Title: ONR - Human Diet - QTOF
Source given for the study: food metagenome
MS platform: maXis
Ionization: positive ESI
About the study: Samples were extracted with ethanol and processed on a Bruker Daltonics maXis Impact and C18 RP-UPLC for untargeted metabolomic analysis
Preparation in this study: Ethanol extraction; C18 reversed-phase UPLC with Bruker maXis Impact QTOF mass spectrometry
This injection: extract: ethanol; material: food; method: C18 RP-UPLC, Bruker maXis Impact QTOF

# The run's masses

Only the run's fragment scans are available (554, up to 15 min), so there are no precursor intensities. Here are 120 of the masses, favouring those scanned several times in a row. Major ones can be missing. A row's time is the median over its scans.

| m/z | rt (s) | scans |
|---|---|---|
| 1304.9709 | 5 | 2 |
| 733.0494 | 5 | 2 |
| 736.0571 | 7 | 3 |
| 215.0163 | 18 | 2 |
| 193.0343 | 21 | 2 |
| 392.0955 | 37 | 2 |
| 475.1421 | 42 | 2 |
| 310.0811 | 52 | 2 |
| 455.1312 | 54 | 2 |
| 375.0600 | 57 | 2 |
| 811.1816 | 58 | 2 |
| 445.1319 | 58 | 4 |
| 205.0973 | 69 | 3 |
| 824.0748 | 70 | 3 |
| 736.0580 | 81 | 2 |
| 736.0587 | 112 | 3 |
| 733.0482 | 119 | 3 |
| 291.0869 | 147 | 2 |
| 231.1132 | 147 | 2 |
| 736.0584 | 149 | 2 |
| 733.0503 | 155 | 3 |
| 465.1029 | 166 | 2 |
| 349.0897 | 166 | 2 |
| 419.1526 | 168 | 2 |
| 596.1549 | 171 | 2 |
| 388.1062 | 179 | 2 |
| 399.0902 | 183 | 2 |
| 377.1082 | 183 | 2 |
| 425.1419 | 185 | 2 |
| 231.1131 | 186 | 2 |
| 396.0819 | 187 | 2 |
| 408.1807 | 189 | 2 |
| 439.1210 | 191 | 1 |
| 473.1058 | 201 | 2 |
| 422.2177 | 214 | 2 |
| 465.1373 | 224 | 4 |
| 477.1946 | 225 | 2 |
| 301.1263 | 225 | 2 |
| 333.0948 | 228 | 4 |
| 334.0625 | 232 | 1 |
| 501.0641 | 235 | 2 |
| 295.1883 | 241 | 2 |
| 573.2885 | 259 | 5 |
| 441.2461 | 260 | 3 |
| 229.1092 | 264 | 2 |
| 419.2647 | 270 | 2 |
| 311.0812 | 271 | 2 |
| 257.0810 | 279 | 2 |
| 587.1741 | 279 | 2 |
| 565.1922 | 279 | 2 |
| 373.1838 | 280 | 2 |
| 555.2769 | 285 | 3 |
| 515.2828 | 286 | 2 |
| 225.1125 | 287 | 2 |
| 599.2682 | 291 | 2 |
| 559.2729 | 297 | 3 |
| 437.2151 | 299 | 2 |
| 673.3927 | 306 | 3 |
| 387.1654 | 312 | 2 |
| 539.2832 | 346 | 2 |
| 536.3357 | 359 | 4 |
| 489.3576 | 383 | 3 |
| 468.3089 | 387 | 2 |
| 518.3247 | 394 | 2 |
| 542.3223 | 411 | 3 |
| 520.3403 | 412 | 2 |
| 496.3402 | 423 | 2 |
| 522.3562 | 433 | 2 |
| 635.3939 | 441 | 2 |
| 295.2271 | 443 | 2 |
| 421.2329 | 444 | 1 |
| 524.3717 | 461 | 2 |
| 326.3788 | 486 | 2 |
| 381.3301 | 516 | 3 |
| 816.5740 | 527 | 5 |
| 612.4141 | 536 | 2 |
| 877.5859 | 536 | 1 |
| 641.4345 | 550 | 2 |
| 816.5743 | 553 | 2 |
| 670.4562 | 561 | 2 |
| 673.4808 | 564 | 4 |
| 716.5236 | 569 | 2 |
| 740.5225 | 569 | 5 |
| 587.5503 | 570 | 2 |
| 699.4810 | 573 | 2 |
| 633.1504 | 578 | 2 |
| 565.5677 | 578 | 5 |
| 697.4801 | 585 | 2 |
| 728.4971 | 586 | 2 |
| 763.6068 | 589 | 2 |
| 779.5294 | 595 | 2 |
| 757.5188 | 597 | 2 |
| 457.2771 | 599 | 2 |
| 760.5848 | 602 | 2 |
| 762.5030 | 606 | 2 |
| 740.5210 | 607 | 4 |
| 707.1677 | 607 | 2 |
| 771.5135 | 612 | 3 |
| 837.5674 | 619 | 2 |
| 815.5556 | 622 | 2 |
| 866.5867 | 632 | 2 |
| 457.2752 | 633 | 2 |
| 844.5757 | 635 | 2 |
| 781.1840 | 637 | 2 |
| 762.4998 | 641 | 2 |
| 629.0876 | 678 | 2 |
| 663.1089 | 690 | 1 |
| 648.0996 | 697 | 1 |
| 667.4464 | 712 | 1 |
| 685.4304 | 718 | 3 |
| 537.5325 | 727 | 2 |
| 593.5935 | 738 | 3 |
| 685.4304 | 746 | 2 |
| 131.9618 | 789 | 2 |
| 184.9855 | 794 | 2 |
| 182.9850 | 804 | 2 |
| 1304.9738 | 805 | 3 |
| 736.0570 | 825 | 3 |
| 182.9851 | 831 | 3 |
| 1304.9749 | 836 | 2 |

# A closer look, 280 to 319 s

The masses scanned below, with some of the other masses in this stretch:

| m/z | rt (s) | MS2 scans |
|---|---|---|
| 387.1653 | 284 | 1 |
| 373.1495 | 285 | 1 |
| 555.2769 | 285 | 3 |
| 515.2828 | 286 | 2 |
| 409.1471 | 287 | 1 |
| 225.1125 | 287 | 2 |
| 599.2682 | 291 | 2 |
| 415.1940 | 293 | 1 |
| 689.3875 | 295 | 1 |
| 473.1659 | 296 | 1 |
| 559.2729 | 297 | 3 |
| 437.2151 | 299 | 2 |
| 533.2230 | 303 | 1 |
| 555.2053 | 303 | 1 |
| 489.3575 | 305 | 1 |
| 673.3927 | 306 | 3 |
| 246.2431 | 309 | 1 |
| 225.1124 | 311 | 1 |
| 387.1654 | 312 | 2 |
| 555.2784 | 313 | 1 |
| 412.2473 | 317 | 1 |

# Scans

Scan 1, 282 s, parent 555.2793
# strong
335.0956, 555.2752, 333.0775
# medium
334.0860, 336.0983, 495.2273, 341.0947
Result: Tentative composition C26H44NaO11+. This scan alone may not settle the call.

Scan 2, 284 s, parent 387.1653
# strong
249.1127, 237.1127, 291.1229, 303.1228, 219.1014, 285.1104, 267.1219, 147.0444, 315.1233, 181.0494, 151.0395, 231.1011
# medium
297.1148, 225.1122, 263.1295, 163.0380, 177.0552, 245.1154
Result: C18H27O9+; most likely C18H26O9 as [M+H]+. No structure assigned. Confidence 0.99.
Possible structures for C18H26O9 [M+H]+ (probability):
  CC(C)CCC(=O)c1c(O)cc(O)c(C2OC(CO)C(O)C(O)C2O)c1O (in silico) 8%
  CCCCCC(=O)c1c(O)cc(O)c(C2OC(CO)C(O)C(O)C2O)c1O (in silico) 3%
  none of these 89%
Assigned peaks:
  147.0444 C9H7O2+
  151.0395 C8H7O3+
  177.0552 C10H9O3+
  181.0494 C9H9O4+
  219.1014 C13H15O3+ (C5H12O6 lost)
  225.1122 C12H17O4+ (C6H10O5 lost)
  237.1127 C13H17O4+ (C5H10O5 lost)
  249.1127 C14H17O4+ (C4H10O5 lost)
  291.1229 C16H19O5+
  303.1228 C17H19O5+
  315.1233 C18H19O5+

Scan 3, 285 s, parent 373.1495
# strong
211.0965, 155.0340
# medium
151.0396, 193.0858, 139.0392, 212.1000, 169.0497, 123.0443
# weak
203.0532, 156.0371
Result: C17H25O9+; most likely C17H24O9 as [M+H]+. No structure assigned. Confidence 0.99. Likely class: Organooxygen compounds.
Possible structures for C17H24O9 [M+H]+ (probability):
  1-[(3-methylbutanoyl)phloroglucinyl]-glucopyranoside, CC(C)CC(=O)c1c(O)cc(O)cc1OC1OC(CO)C(O)C(O)C1O 7%
  CC(C)CC(=O)c1c(O)cc(OC2OC(CO)C(O)C(O)C2O)cc1O (in silico) 5%
  multifidol glucoside, CCC(C)C(=O)c1c(O)cc(O)cc1OC1OC(CO)C(O)C(O)C1O 4%
  none of these 84%
Assigned peaks:
  123.0443 C7H7O2+
  139.0392 C7H7O3+
  151.0396 C8H7O3+
  155.0340 C7H7O4+
  169.0497 C8H9O4+
  193.0858 C11H13O3+ (C6H12O6 lost)
  211.0965 C11H15O4+ (C6H10O5 lost)

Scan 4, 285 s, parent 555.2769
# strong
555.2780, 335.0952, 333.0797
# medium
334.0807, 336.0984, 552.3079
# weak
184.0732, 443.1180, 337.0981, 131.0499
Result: C26H44NaO11+; most likely C26H44O11 as [M+Na]+. No structure assigned. Confidence 0.84.
Assigned peaks:
  333.0797 C11H18NaO10+
  335.0952 C11H20NaO10+
  555.2780 C26H44NaO11+ precursor

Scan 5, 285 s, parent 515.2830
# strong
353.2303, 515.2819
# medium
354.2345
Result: C24H44NaO10+; most likely C24H44O10 as [M+Na]+. No structure assigned. Confidence 0.96.
Assigned peaks:
  353.2303 C18H34NaO5+ (C6H10O5 lost)
  515.2819 C24H44NaO10+ precursor

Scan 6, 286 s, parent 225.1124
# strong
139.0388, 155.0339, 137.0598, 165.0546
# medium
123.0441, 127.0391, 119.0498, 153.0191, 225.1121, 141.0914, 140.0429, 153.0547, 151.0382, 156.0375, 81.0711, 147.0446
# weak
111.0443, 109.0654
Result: The ion is C12H17O4+. Confidence 1.00. Likely class: Organooxygen compounds.
Assigned peaks:
  109.0654 C7H9O+ (C5H8O3 lost)
  111.0443 C6H7O2+ (C6H10O2 lost)
  119.0498 C8H7O+ (C4H10O3 lost)
  123.0441 C7H7O2+ (C5H10O2 lost)
  127.0391 C6H7O3+ (C6H10O lost)
  137.0598 C8H9O2+ (C4H8O2 lost)
  139.0388 C7H7O3+ (C5H10O lost)
  141.0914 C8H13O2+ (C4H4O2 lost)
  147.0446 C9H7O2+
  151.0382 C8H7O3+ (C4H10O lost)
  153.0191 C7H5O4+ (C5H12 lost)
  153.0547 C8H9O3+ (C4H8O lost)
  155.0339 C7H7O4+ (C5H10 lost)
  165.0546 C9H9O3+ (C3H8O lost)
  225.1121 C12H17O4+ precursor

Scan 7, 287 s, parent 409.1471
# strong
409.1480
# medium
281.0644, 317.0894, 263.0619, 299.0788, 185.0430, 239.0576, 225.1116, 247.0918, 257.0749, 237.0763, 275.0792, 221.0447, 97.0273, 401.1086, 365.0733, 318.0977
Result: Comes out with scan 2, and together they fit one molecule, C18H26O9, as [M+H]+ there and [M+Na]+ here. The ion is then C18H26NaO9+.

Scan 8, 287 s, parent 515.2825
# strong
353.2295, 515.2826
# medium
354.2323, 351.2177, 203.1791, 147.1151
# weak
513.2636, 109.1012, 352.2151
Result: C24H44NaO10+; most likely C24H44O10 as [M+Na]+. No structure assigned. Confidence 0.93.
Assigned peaks:
  203.1791 C15H23+
  353.2295 C18H34NaO5+ (C6H10O5 lost)
  515.2826 C24H44NaO10+ precursor

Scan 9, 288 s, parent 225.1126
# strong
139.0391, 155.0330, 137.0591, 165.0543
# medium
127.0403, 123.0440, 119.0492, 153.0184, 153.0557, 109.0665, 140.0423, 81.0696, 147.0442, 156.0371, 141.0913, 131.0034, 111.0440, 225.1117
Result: [M+H]+ of C12H16O4; best candidate, uncertain: 2,4,6-trihydroxyphenylhexan-1-one, CCCCCC(=O)c1c(O)cc(O)cc1O. Confidence 0.61. Likely class: Organooxygen compounds.
Possible structures for C12H16O4 [M+H]+ (probability):
  2,4,6-trihydroxyphenylhexan-1-one, CCCCCC(=O)c1c(O)cc(O)cc1O 61%
  none of these 39%
Assigned peaks:
  81.0696 C6H9+ (C6H8O4 lost)
  111.0440 C6H7O2+ (C6H10O2 lost)
  119.0492 C8H7O+ (C4H10O3 lost)
  123.0440 C7H7O2+ (C5H10O2 lost)
  137.0591 C8H9O2+ (C4H8O2 lost)
  139.0391 C7H7O3+ (C5H10O lost)
  141.0913 C8H13O2+ (C4H4O2 lost)
  147.0442 C9H7O2+
  153.0184 C7H5O4+ (C5H12 lost)
  153.0557 C8H9O3+ (C4H8O lost)
  165.0543 C9H9O3+ (C3H8O lost)
  225.1117 C12H17O4+ precursor

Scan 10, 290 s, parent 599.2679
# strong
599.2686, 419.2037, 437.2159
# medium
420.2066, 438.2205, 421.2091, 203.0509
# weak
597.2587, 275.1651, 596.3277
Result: C27H44NaO13+; most likely C27H44O13 as [M+Na]+. No structure assigned. Confidence 0.92. Likely class: Prenol lipids.
Assigned peaks:
  275.1651 C17H23O3+
  419.2037 C21H32NaO7+ (C6H12O6 lost)
  437.2159 C21H34NaO8+ (C6H10O5 lost)
  599.2686 C27H44NaO13+ precursor

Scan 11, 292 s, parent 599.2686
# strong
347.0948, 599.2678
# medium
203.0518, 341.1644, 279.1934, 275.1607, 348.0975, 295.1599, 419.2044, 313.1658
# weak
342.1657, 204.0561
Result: C27H44NaO13+; most likely C27H44O13 as [M+Na]+. No structure assigned. Confidence 0.96.
Assigned peaks:
  279.1934 C15H28NaO3+
  313.1658 C16H25O6+
  347.0948 C12H20NaO10+
  419.2044 C21H32NaO7+ (C6H12O6 lost)
  599.2678 C27H44NaO13+ precursor

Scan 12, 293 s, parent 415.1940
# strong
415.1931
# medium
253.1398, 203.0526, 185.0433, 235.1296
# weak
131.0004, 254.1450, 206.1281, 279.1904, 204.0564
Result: Mass differences fit C6H12O6 to 235.1296.

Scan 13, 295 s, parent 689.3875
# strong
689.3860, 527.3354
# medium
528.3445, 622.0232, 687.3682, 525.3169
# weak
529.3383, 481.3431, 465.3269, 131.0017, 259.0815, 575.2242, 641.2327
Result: C36H58NaO11+; most likely C36H58O11 as [M+Na]+. No structure assigned. Confidence 0.83. Likely class: Prenol lipids.
Assigned peaks:
  259.0815 C11H15O7+
  527.3354 C30H48NaO6+ (C6H10O5 lost)
  689.3860 C36H58NaO11+ precursor

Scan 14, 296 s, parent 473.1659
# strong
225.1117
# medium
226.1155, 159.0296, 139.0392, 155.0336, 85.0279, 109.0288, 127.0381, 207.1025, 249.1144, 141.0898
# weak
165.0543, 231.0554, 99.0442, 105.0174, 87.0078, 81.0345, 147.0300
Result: C21H29O12+; most likely C21H28O12 as [M+H]+. No structure assigned. Confidence 0.93. Likely class: Organooxygen compounds.
Assigned peaks:
  81.0345 C5H5O+
  85.0279 C4H5O2+
  87.0078 C3H3O3+
  99.0442 C5H7O2+
  109.0288 C6H5O2+
  139.0392 C7H7O3+
  155.0336 C7H7O4+
  159.0296 C6H7O5+
  165.0543 C9H9O3+
  207.1025 C12H15O3+
  225.1117 C12H17O4+

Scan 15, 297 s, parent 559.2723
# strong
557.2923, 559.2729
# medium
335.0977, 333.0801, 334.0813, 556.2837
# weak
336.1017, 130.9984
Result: The ion is C25H44NaO12+. This scan alone may not settle the call.

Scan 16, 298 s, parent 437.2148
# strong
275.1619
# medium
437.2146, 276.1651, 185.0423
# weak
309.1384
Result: C21H34NaO8+; most likely C21H34O8 as [M+Na]+. No structure assigned. Confidence 0.97.
Assigned peaks:
  185.0423 C6H10NaO5+
  275.1619 C15H24NaO3+ (C6H10O5 lost)
  437.2146 C21H34NaO8+ precursor

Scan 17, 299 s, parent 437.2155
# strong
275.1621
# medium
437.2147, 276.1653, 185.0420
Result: C21H34NaO8+; most likely C21H34O8 as [M+Na]+. No structure assigned. Confidence 0.97.
Assigned peaks:
  185.0420 C6H10NaO5+
  275.1621 C15H24NaO3+ (C6H10O5 lost)
  437.2147 C21H34NaO8+ precursor

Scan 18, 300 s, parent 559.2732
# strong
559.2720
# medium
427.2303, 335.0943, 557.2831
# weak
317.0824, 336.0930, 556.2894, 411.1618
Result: C25H44NaO12+; most likely C25H44O12 as [M+Na]+. No structure assigned. Confidence 0.85.
Assigned peaks:
  335.0943 C11H20NaO10+
  411.1618 C18H28NaO9+ (C7H16O3 lost)
  427.2303 C20H36NaO8+ (C5H8O4 lost)
  559.2720 C25H44NaO12+ precursor

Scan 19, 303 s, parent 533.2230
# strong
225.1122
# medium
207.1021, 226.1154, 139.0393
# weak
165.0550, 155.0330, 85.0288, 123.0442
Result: The ion is C24H37O13+. Confidence 0.98. Likely class: Organooxygen compounds.
Assigned peaks:
  85.0288 C4H5O2+
  123.0442 C7H7O2+
  139.0393 C7H7O3+
  165.0550 C9H9O3+
  207.1021 C12H15O3+
  225.1122 C12H17O4+

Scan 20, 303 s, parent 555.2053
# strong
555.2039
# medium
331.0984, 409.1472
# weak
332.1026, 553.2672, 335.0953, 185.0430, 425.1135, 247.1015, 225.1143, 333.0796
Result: The ion is C24H36NaO13+. This ion alone may not settle the call.

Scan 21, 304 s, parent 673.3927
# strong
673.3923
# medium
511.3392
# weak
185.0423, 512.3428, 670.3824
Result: C36H58NaO10+; most likely C36H58O10 as [M+Na]+. No structure assigned. Confidence 0.98. Likely class: Prenol lipids.
Possible structures for C36H58O10 [M+Na]+ (probability):
  Pedunculoside, CC1CCC2(C(=O)OC3OC(CO)C(O)C(O)C3O)CCC3(C)C(=CCC4C5(C)CCC(O)C(C)(CO)C5CCC43C)C2C1(C)O 7%
  CC1C(CO)CCC2(C(=O)OC3OC(CO)C(O)C(O)C3O)CCC3(C)C(=CCC4C5(C)CC(O)C(O)C(C)(C)C5CCC43C)C12 4%
  Rosamultin, CC1CCC2(C(=O)OC3OC(CO)C(O)C(O)C3O)CCC3(C)C(=CCC4C5(C)CC(O)C(O)C(C)(C)C5CCC43C)C2C1(C)O 3%
  none of these 86%
Assigned peaks:
  185.0423 C6H10NaO5+
  511.3392 C30H48NaO5+ (C6H10O5 lost)
  673.3923 C36H58NaO10+ precursor

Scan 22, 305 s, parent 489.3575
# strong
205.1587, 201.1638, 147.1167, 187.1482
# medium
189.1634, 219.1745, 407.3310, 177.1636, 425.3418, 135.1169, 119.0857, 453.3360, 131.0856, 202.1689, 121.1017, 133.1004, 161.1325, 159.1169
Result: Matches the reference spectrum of euscaphic acid. Formula C30H48O5, ion [M+H]+, structure CC1CCC2(C(=O)O)CCC3(C)C(=CCC4C5(C)CC(O)C(O)C(C)(C)C5CCC43C)C2C1(C)O. Could also be arjunic acid (CC1(C)CCC2(C(=O)O)CCC3(C)C(=CCC4C5(C)CC(O)C(O)C(C)(C)C5CCC43C)C2C1O). Class: Prenol lipids.
Assigned peaks:
  119.0857 C9H11+
  121.1017 C9H13+
  131.0856 C10H11+
  133.1004 C10H13+
  135.1169 C10H15+
  147.1167 C11H15+
  159.1169 C12H15+
  161.1325 C12H17+
  177.1636 C13H21+
  187.1482 C14H19+
  189.1634 C14H21+
  201.1638 C15H21+
  205.1587 C14H21O+
  219.1745 C15H23O+
  407.3310 C29H43O+
  425.3418 C29H45O2+ (CH2O2 + H2O lost)

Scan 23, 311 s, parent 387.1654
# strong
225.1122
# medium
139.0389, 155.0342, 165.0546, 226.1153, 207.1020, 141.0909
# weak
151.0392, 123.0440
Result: C18H27O9+; most likely C18H26O9 as [M+H]+. No structure assigned. Confidence 0.98. Likely class: Organooxygen compounds.
Assigned peaks:
  139.0389 C7H7O3+
  141.0909 C8H13O2+
  155.0342 C7H7O4+
  165.0546 C9H9O3+
  207.1020 C12H15O3+ (C6H12O6 lost)
  225.1122 C12H17O4+ (C6H10O5 lost)

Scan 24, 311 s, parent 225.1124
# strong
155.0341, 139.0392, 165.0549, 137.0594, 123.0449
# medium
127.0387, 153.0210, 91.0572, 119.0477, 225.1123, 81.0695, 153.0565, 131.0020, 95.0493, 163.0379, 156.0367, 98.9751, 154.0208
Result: [M+H]+ of C12H16O4; best candidate, uncertain: 2,4,6-trihydroxyphenylhexan-1-one, CCCCCC(=O)c1c(O)cc(O)cc1O. Confidence 0.60. Likely class: Organooxygen compounds.
Possible structures for C12H16O4 [M+H]+ (probability):
  2,4,6-trihydroxyphenylhexan-1-one, CCCCCC(=O)c1c(O)cc(O)cc1O 60%
  none of these 40%
Assigned peaks:
  81.0695 C6H9+ (C6H8O4 lost)
  95.0493 C6H7O+ (C6H10O3 lost)
  123.0449 C7H7O2+ (C5H10O2 lost)
  127.0387 C6H7O3+ (C6H10O lost)
  137.0594 C8H9O2+ (C4H8O2 lost)
  139.0392 C7H7O3+ (C5H10O lost)
  155.0341 C7H7O4+ (C5H10 lost)
  165.0549 C9H9O3+ (C3H8O lost)
  225.1123 C12H17O4+ precursor

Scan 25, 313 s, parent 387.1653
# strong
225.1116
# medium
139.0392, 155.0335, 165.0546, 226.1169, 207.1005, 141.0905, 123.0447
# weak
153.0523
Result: C18H27O9+; most likely C18H26O9 as [M+H]+. No structure assigned. Confidence 0.98. Likely class: Organooxygen compounds.
Assigned peaks:
  123.0447 C7H7O2+
  139.0392 C7H7O3+
  141.0905 C8H13O2+
  155.0335 C7H7O4+
  165.0546 C9H9O3+
  225.1116 C12H17O4+ (C6H10O5 lost)

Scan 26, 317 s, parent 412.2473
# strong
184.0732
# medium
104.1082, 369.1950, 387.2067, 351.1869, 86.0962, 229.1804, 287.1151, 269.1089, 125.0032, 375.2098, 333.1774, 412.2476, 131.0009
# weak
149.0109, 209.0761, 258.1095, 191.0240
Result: lysophosphatidylcholine; LPC 10:0; C18H38NO7P; [M+H]+.
Assigned peaks:
  86.0962 C5H12N+
  184.0732 C5H15NO4P+
  229.1804 C13H25O3+ (C5H14NO4P lost)
  412.2476 C18H39NO7P+ precursor

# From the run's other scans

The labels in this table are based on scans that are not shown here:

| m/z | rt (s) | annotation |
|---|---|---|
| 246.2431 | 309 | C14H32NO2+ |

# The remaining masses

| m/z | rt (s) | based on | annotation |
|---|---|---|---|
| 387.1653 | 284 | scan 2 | probably C18H26O9 [M+H]+ |
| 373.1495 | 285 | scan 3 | probably C17H24O9 [M+H]+ |
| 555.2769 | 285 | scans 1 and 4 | probably C26H44O11 [M+Na]+ |
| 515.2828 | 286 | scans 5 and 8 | probably C24H44O10 [M+Na]+ |
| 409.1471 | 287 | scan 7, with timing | probably [M+Na]+ of the molecule that gives 387.1653 (C18H26O9) |
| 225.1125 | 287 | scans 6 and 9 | tentatively 2,4,6-trihydroxyphenylhexan-1-one, C12H16O4 [M+H]+ |
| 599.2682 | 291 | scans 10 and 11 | probably C27H44O13 [M+Na]+ |
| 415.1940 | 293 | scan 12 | unknown |
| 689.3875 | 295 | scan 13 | probably C36H58O11 [M+Na]+ |
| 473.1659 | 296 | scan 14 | probably C21H28O12 [M+H]+ |
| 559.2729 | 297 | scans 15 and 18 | probably C25H44O12 [M+Na]+ |
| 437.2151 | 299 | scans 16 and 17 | probably C21H34O8 [M+Na]+ |
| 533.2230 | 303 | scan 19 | C24H37O13+ |
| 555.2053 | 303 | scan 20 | probably C24H36NaO13+ |
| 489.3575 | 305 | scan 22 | putatively euscaphic acid or an isomer, C30H48O5 [M+H]+ |
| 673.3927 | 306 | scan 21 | probably C36H58O10 [M+Na]+ |
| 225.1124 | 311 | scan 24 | tentatively 2,4,6-trihydroxyphenylhexan-1-one, C12H16O4 [M+H]+ |
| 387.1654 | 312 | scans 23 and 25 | probably C18H26O9 [M+H]+ |
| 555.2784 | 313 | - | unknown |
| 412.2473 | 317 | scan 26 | LPC 10:0, C18H38NO7P [M+H]+ |

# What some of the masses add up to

- At 284 s, 2 masses probably come from one molecule, C18H26O9: 387.1653 [M+H]+ and 409.1471 [M+Na]+.